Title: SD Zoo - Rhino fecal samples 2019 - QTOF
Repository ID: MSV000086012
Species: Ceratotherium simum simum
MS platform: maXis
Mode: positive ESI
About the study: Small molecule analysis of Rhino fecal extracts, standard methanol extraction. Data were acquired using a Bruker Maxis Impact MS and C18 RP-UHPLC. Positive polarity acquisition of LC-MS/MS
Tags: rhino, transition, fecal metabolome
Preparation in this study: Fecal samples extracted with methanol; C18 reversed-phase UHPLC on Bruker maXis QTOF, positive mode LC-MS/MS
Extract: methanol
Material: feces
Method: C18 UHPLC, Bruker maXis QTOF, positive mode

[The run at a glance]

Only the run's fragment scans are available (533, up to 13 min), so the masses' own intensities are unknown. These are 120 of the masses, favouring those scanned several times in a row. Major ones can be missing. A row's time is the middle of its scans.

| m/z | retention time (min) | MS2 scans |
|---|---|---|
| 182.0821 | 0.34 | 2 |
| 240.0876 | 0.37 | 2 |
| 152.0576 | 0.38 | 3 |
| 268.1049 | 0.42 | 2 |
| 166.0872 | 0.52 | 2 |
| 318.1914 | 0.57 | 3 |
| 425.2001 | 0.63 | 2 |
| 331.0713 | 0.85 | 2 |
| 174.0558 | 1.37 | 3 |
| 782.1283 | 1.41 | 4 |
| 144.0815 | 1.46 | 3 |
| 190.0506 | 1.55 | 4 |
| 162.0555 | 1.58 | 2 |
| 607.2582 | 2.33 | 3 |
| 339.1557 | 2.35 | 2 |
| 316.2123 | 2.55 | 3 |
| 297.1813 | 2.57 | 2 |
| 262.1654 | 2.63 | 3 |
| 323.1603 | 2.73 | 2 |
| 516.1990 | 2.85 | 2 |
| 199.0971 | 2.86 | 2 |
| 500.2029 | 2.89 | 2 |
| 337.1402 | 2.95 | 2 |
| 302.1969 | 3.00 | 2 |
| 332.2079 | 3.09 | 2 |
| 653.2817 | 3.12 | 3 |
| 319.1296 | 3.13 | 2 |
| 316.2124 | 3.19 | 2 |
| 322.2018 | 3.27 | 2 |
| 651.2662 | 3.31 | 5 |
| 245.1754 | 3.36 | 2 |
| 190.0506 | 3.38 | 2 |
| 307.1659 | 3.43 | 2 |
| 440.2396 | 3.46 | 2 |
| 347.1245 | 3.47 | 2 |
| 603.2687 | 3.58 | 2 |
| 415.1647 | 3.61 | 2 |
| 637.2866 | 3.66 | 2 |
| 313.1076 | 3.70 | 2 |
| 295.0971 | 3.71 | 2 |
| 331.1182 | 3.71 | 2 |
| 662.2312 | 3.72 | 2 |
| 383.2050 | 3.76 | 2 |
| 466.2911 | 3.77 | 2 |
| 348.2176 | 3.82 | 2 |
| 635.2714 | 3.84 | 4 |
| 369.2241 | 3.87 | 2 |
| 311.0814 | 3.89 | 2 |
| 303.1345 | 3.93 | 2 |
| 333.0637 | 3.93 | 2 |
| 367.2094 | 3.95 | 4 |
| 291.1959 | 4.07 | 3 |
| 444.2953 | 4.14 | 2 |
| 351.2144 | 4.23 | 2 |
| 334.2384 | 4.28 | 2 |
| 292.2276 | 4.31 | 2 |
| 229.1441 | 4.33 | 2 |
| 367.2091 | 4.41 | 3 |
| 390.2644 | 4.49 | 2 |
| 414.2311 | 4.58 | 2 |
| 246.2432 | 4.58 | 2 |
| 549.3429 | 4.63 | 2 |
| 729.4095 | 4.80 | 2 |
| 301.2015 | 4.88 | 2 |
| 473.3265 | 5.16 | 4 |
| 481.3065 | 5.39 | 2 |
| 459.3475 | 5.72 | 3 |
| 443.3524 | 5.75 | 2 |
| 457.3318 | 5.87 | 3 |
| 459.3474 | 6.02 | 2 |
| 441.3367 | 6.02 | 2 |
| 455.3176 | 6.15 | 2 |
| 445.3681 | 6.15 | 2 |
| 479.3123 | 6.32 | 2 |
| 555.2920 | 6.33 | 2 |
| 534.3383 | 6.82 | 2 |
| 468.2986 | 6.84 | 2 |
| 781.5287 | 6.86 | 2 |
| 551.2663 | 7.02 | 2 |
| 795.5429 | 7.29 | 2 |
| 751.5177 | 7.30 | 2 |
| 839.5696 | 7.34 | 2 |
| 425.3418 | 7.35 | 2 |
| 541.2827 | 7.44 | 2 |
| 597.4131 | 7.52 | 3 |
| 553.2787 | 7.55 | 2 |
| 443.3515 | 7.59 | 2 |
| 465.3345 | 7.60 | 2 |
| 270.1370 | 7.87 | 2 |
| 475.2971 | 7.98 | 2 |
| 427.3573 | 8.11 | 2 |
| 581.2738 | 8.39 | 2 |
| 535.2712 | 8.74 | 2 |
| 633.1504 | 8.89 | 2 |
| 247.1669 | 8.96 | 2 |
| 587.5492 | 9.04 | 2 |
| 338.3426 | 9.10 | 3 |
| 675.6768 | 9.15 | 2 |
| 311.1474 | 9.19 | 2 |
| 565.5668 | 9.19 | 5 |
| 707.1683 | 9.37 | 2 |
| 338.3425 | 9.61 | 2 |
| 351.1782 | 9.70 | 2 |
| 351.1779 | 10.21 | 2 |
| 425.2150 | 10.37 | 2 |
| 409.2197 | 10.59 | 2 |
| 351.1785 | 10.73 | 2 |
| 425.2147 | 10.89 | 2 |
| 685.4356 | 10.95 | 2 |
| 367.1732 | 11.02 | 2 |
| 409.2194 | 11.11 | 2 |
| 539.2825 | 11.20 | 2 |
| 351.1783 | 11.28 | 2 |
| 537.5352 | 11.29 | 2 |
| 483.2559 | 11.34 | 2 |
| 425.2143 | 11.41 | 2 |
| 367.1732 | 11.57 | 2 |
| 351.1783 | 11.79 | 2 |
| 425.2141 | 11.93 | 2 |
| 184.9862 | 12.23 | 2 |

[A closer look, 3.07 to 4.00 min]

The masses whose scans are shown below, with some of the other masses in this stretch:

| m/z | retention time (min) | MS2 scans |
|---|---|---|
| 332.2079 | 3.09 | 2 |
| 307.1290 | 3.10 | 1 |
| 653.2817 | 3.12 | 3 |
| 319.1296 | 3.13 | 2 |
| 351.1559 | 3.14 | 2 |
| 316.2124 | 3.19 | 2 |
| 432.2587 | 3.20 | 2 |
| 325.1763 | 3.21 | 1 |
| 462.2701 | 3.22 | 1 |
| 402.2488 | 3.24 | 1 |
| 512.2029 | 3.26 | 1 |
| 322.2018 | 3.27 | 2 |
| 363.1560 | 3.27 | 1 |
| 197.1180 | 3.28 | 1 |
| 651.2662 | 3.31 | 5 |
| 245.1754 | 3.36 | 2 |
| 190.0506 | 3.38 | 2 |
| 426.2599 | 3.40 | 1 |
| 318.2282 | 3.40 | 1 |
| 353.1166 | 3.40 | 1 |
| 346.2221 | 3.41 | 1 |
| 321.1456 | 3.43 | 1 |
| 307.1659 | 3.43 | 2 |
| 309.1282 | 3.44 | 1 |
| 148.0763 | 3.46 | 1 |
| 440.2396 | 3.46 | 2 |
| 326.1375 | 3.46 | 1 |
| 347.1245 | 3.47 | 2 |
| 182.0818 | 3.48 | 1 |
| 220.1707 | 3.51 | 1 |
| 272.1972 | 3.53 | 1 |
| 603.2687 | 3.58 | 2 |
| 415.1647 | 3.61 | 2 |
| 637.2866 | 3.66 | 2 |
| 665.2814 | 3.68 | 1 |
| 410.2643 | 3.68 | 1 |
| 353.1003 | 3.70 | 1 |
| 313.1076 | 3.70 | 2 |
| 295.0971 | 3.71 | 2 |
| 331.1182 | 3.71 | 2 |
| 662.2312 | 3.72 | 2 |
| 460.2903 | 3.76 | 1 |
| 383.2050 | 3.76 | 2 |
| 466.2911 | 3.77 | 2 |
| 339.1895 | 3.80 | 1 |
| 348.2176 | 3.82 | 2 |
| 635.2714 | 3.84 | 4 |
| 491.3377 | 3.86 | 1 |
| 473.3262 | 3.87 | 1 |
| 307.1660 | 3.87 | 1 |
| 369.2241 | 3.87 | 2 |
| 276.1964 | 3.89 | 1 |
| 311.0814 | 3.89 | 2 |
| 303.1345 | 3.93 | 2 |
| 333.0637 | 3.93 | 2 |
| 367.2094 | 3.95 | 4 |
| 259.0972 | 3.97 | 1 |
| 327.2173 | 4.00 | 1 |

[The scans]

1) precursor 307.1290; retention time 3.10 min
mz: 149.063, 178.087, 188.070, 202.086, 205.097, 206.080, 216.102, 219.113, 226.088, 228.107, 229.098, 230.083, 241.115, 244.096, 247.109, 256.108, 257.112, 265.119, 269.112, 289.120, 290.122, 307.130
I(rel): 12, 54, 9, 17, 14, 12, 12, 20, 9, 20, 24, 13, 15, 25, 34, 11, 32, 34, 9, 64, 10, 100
Fragments: 289.120 C15H17N2O4+, 178.087 C10H12NO2+. Ion C15H19N2O5+, likely [M+H]+ of C15H18N2O5; structure open. Confidence 0.80.

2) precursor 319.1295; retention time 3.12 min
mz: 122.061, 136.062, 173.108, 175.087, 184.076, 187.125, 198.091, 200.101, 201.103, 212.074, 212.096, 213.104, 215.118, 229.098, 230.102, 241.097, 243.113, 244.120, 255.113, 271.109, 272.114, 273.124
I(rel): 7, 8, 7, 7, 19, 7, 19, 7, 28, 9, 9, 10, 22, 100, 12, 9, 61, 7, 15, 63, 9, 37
Assigned ions: 271.109 C15H15N2O3+, 229.098 C13H13N2O2+. Ion formula C16H19N2O5+; adduct and structure open. Confidence 0.99.

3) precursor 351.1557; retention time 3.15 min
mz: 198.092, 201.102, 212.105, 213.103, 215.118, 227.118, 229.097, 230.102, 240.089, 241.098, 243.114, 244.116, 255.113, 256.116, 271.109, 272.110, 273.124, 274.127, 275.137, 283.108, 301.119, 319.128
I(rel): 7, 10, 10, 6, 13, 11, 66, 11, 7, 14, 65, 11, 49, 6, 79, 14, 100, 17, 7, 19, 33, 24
Fragments: 273.124 C15H17N2O3+, 271.109 C15H15N2O3+, 229.097 C13H13N2O2+. Ion C17H23N2O6+, likely [M+H]+ of C17H22N2O6; structure open. Confidence 0.94.

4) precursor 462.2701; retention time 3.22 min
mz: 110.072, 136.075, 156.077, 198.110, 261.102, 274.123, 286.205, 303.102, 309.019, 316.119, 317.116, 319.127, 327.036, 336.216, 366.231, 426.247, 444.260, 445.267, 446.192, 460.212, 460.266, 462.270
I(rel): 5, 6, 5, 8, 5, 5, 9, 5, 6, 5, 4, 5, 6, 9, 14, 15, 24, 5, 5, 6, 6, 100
Losses from the precursor: H2O to 444.260, 2 H2O to 426.247. No formula scored well. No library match.

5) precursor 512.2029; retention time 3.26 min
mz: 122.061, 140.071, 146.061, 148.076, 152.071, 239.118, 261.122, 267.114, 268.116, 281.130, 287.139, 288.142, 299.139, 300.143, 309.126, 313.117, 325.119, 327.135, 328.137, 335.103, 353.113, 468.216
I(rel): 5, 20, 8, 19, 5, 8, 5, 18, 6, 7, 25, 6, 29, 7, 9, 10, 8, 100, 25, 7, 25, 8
Assigned product ions: 353.113 C19H17N2O5+, 327.135 C18H19N2O4+, 299.139 C17H19N2O3+, 287.139 C16H19N2O3+. Best ion formula, uncertain: C26H30N3O8+. Confidence 0.75.

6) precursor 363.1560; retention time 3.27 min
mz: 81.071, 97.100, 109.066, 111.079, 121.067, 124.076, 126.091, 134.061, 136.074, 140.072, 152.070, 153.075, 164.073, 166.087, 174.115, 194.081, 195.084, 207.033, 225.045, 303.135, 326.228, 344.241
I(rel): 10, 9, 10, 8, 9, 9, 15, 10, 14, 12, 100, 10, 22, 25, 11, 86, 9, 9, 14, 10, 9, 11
Ion C18H23N2O6+, likely [M+H]+ of C18H22N2O6; structure open. A better scan would help confirm this. Confidence 0.72.

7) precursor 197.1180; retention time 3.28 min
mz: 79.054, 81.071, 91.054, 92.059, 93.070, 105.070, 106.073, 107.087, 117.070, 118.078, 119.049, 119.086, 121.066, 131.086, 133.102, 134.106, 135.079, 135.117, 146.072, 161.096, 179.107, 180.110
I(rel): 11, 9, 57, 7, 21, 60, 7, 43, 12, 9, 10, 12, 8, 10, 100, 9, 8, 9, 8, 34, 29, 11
Assigned ions: 133.102 C10H13+, 107.087 C8H11+, 105.070 C8H9+, 91.054 C7H7+. C11H16O3, seen as [M+H]+. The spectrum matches Loliolide, CC1(C)CC(O)CC2(C)OC(=O)C=C12 (MSI level 2).

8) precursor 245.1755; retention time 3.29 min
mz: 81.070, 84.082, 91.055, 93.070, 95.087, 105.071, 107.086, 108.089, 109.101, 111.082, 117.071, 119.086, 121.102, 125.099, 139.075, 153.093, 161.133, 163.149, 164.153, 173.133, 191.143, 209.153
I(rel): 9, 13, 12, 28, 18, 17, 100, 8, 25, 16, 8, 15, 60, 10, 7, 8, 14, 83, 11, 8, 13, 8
Losses from the precursor: 3 H2O to 191.143. By mass alone: 95.087 C7H11+, 84.082 C5H10N+, 81.070 C6H9+. No formula scored well. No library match.

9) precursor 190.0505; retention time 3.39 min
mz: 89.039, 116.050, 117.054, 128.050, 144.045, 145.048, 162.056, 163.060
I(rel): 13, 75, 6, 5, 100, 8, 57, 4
Neutral losses: CO (carbon monoxide) to 162.056, CH2O2 (formic acid (or H2O + CO)) to 144.045. Level 2: Kynurenic acid | C10H7NO3 | [M+H]+ | O=C(O)c1cc(O)c2ccccc2n1. Compound class: Organoheterocyclic compounds > Quinolines and derivatives.

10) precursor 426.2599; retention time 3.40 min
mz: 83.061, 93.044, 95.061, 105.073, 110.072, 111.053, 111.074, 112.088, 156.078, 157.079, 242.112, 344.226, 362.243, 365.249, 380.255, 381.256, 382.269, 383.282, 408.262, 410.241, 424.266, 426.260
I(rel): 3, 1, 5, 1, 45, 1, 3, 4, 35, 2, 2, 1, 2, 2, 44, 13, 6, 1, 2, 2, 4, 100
Assigned ions: 380.255 C20H34N3O4+, 110.072 C5H8N3+. Ion C21H36N3O6+, likely [M+H]+ of C21H35N3O6; structure open. Confidence 0.87. Likely class: Carboxylic acids and derivatives.

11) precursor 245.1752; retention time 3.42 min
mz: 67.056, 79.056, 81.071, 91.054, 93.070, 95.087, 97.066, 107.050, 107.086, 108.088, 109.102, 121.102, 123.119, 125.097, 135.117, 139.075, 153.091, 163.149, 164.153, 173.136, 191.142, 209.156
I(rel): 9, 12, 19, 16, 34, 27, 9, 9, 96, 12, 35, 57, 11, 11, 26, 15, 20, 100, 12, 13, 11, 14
Fragment formulas: 163.149 C12H19+, 121.102 C9H13+, 109.102 C8H13+, 107.086 C8H11+. Ion C13H25O4+, likely [M+H]+ of C13H24O4; structure open. Confidence 0.93.

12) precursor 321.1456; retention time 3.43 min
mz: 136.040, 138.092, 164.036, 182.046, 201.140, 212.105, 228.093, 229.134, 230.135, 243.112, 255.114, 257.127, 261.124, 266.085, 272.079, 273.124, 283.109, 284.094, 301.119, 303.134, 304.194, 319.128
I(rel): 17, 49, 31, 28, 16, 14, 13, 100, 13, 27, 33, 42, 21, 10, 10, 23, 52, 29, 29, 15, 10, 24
Losses from the precursor: H2O to 303.134, C2H4O2 to 261.124, CH2O2 + H2O to 257.127. Peaks explained: 255.114 C15H15N2O2+, 229.134 C14H17N2O+, 164.036 C8H6NO3+, 138.092 C8H12NO+. Best ion formula, uncertain: C16H21N2O5+. Confidence 0.55.

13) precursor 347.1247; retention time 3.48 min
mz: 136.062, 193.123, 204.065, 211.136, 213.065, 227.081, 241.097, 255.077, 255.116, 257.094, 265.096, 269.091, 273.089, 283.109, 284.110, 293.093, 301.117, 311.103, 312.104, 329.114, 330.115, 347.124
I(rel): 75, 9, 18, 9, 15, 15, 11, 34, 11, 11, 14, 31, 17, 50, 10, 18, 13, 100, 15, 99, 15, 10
Fragment formulas: 329.114 C17H17N2O5+, 311.103 C17H15N2O4+, 283.109 C16H15N2O3+, 136.062 C4H10NO4+. Best ion formula, uncertain: C17H19N2O6+. Confidence 0.62.

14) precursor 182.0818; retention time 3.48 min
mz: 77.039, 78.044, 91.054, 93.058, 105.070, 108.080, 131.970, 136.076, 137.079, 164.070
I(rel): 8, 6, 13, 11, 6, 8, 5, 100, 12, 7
Ion C9H12NO3+, likely [M+H]+ of C9H11NO3; structure open. Confidence 0.89.

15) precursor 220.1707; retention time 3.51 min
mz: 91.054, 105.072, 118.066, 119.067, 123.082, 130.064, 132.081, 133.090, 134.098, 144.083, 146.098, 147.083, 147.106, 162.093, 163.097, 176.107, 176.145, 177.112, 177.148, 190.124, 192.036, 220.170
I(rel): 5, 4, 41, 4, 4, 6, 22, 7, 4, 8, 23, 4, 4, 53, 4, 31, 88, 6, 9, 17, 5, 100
Fragment formulas: 176.145 C12H18N+, 176.107 C11H14NO+, 162.093 C10H12NO+, 118.066 C8H8N+. Ion C14H22NO+, likely [M+H]+ of C14H21NO; structure open. Confidence 0.96.
Possible structures for C14H21NO [M+H]+ (probability):
- 4-(4-butylphenyl)morpholine, CCCCc1ccc(N2CCOCC2)cc1 14%
- 4-[4-(2-methylpropyl)phenyl]morpholine, CC(C)Cc1ccc(N2CCOCC2)cc1 5%
- 4-[3-(2-methylpropyl)phenyl]morpholine, CC(C)Cc1cccc(N2CCOCC2)c1 4%
- none of these 77%

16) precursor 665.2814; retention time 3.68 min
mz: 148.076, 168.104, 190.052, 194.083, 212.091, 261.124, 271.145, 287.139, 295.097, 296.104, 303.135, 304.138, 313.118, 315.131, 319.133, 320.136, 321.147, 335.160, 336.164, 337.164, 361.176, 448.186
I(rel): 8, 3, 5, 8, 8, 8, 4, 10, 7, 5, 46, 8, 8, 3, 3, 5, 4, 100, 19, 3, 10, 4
Ranked ion formulas (unconfirmed): C28H45N2O16+ 0.11. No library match.

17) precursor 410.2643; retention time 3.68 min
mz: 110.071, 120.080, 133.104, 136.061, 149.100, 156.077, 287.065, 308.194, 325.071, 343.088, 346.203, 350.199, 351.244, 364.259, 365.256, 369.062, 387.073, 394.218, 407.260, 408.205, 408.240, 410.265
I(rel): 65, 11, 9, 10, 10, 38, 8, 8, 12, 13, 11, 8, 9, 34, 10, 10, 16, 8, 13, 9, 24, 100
Losses from the precursor: CH2O2 to 364.259. Fragment formulas: 156.077 C6H10N3O2+, 110.071 C5H8N3+. Best ion formula, uncertain: C21H36N3O5+. Confidence 0.58.
Possible structures for C21H35N3O5 [M+H]+ (probability):
- O=C(O)CCCCCCCCCCCCCC(=O)NC(Cc1cnc[nH]1)C(=O)O (in silico) 11%
- none of these 89%

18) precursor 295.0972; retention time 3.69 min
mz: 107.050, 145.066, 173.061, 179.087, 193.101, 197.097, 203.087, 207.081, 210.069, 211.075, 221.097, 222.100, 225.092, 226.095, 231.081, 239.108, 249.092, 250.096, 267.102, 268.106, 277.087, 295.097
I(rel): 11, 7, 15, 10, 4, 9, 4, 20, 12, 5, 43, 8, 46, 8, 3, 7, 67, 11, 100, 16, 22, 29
Assigned product ions: 267.102 C17H15O3+, 249.092 C17H13O2+, 225.092 C15H13O2+, 221.097 C16H13O+. Ion formula C18H15O4+; adduct and structure open. Confidence 1.00.

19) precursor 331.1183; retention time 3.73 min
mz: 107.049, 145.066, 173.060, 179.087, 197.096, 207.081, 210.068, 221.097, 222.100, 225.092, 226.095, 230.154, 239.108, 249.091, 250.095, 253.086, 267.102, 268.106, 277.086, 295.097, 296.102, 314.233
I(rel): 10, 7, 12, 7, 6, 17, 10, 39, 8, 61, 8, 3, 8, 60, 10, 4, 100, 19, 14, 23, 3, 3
Assigned ions: 267.102 C17H15O3+, 249.091 C17H13O2+, 225.092 C15H13O2+, 221.097 C16H13O+. Ion C18H19O6+, likely [M+H]+ of C18H18O6; structure open. Confidence 1.00.

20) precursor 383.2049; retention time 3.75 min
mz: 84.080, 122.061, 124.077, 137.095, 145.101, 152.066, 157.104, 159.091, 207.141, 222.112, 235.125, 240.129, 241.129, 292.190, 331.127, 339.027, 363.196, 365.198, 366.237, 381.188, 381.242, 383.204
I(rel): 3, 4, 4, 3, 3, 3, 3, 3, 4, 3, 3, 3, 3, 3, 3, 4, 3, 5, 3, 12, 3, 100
By mass alone: 84.080 C5H10N+. Commonly read as 84.080 (lysine or pipecolate immonium), though other structures fit. No formula scored well. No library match.

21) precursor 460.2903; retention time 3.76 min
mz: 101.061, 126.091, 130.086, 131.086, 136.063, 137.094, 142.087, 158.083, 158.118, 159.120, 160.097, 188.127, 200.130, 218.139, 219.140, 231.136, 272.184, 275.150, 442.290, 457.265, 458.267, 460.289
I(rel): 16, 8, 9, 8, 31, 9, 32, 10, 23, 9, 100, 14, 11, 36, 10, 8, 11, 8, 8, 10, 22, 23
No formula scored well. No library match.

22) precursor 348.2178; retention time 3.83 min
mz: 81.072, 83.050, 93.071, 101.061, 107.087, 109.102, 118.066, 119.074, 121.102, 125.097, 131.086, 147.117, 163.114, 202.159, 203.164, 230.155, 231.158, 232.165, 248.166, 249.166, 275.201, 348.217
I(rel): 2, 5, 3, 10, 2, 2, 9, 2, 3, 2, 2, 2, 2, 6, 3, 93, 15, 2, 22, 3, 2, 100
Assigned ions: 248.166 C15H22NO2+, 230.155 C15H20NO+, 202.159 C14H20N+, 118.066 C8H8N+, 101.061 C5H9O2+, 83.050 C5H7O+. Ion formula C20H30NO4+; adduct and structure open. Confidence 0.99.

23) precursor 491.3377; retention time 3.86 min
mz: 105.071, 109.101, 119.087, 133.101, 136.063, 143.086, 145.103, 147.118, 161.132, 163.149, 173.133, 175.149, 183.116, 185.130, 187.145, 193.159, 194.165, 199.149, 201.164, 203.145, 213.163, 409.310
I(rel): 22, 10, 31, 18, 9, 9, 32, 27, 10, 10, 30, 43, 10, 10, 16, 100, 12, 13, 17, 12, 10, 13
Best ion formula, uncertain: C29H47O6+. Another ion of the same compound would help confirm this. Confidence 0.52.

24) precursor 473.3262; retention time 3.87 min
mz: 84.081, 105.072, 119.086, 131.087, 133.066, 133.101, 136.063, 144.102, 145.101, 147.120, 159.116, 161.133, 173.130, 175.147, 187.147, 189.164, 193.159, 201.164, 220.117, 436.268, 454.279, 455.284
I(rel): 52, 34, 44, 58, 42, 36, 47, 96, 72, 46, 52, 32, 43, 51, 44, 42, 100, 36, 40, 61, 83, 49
By mass alone: 161.133 C12H17+, 131.087 C10H11+, 119.086 C9H11+, 84.081 C5H10N+. Commonly read as 84.081 (lysine or pipecolate immonium), though other structures fit. No formula scored well. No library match.

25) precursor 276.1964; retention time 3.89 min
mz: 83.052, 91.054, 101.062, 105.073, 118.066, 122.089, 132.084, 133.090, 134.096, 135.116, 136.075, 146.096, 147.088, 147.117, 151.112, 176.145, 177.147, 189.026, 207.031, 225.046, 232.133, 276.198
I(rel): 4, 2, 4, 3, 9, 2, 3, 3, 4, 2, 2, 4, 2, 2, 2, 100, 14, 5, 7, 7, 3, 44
Assigned product ions: 176.145 C12H18N+, 146.096 C10H12N+, 118.066 C8H8N+. Ion formula C17H26NO2+; adduct and structure open. Confidence 0.99.

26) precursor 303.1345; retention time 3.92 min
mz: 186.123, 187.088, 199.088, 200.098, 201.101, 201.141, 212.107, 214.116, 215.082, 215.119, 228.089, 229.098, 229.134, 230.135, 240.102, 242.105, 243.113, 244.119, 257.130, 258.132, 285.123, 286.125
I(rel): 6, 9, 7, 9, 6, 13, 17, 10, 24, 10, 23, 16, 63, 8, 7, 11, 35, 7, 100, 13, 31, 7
Peaks explained: 257.130 C15H17N2O2+, 229.134 C14H17N2O+. Ion formula C16H19N2O4+; adduct and structure open. Confidence 1.00.

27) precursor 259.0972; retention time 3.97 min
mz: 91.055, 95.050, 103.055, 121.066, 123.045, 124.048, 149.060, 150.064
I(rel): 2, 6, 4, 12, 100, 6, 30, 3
Fragment formulas: 149.060 C9H9O2+, 123.045 C7H7O2+. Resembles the [M+H]+ spectrum of butein (O=C(C=Cc1ccc(O)c(O)c1)c1ccc(O)cc1O, m/z 273.0757); the precursor differs by +H2 -O. 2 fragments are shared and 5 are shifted. That gives C15H14O4 ([M+H]+). Likely change: a carbonyl reduced to CH2. The scaffold is a hypothesis.

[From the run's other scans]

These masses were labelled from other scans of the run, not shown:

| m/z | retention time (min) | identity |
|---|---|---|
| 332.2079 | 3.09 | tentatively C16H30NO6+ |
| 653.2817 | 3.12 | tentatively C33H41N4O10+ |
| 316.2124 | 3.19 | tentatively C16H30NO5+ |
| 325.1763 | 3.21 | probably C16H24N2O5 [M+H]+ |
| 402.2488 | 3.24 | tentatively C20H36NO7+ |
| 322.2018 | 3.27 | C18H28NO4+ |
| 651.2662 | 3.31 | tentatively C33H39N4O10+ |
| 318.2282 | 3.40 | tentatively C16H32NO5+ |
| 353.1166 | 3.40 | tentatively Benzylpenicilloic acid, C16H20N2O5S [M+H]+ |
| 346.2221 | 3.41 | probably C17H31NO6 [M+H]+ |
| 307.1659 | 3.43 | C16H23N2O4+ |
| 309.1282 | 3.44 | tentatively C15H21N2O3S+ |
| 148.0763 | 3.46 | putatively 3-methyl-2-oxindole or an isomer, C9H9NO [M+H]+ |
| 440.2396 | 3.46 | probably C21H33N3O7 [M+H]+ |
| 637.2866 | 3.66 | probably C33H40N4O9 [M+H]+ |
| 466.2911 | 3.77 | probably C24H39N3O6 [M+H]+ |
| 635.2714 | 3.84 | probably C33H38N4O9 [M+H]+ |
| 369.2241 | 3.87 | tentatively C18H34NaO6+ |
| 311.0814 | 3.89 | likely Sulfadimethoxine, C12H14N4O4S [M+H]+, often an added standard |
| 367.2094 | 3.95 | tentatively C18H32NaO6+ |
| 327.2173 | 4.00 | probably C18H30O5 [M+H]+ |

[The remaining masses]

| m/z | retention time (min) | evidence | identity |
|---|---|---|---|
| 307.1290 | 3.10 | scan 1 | probably C15H18N2O5 [M+H]+ |
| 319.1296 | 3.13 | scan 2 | C16H19N2O5+ |
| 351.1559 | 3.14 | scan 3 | probably C17H22N2O6 [M+H]+ |
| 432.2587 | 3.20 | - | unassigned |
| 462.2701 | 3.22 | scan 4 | unassigned |
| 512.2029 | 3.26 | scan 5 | tentatively C26H30N3O8+ |
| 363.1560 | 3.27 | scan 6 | probably C18H22N2O6 [M+H]+ |
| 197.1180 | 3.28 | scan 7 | putatively Loliolide, C11H16O3 [M+H]+ |
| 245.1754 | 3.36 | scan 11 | probably C13H24O4 [M+H]+ |
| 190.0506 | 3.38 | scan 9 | putatively Kynurenic acid, C10H7NO3 [M+H]+ |
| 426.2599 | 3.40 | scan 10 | probably C21H35N3O6 [M+H]+ |
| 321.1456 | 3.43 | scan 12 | tentatively C16H21N2O5+ |
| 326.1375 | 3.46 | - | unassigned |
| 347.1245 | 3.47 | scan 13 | tentatively C17H19N2O6+ |
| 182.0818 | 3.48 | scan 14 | probably C9H11NO3 [M+H]+ |
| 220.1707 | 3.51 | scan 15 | probably C14H21NO [M+H]+ |
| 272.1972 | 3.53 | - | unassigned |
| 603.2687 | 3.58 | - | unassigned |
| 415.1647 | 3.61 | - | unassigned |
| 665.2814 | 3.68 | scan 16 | unassigned |
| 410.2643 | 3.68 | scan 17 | tentatively C21H36N3O5+ |
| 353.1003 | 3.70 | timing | probably [M+Na]+ of the molecule that gives 331.1182 (C18H18O6) |
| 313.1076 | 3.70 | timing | probably [M+H-H2O]+ of the molecule that gives 331.1182 (C18H18O6) |
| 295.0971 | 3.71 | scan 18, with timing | probably [M+H-2H2O]+ of the molecule that gives 331.1182 (C18H18O6) |
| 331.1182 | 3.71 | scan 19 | probably C18H18O6 [M+H]+ |
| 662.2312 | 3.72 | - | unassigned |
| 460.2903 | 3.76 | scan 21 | unassigned |
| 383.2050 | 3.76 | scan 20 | unassigned |
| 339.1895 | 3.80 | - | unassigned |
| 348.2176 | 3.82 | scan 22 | C20H30NO4+ |
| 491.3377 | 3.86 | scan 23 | tentatively C29H47O6+ |
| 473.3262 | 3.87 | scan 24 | unassigned |
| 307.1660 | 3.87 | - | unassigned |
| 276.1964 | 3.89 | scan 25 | C17H26NO2+ |
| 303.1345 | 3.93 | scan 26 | C16H19N2O4+ |
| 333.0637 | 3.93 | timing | probably [M+Na]+ of the molecule that gives 311.0814 (likely Sulfadimethoxine), often an added standard |
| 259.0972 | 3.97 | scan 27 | probably C15H14O4 [M+H]+ |

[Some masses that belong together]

- At 3.71 min, 4 masses probably come from one molecule, C18H18O6: 331.1182 [M+H]+, 353.1003 [M+Na]+, 313.1076 [M+H-H2O]+ and 295.0971 [M+H-2H2O]+.
- At 3.89 min, 2 masses probably come from one molecule, likely Sulfadimethoxine (C12H14N4O4S), often an added standard: 311.0814 [M+H]+ and 333.0637 [M+Na]+.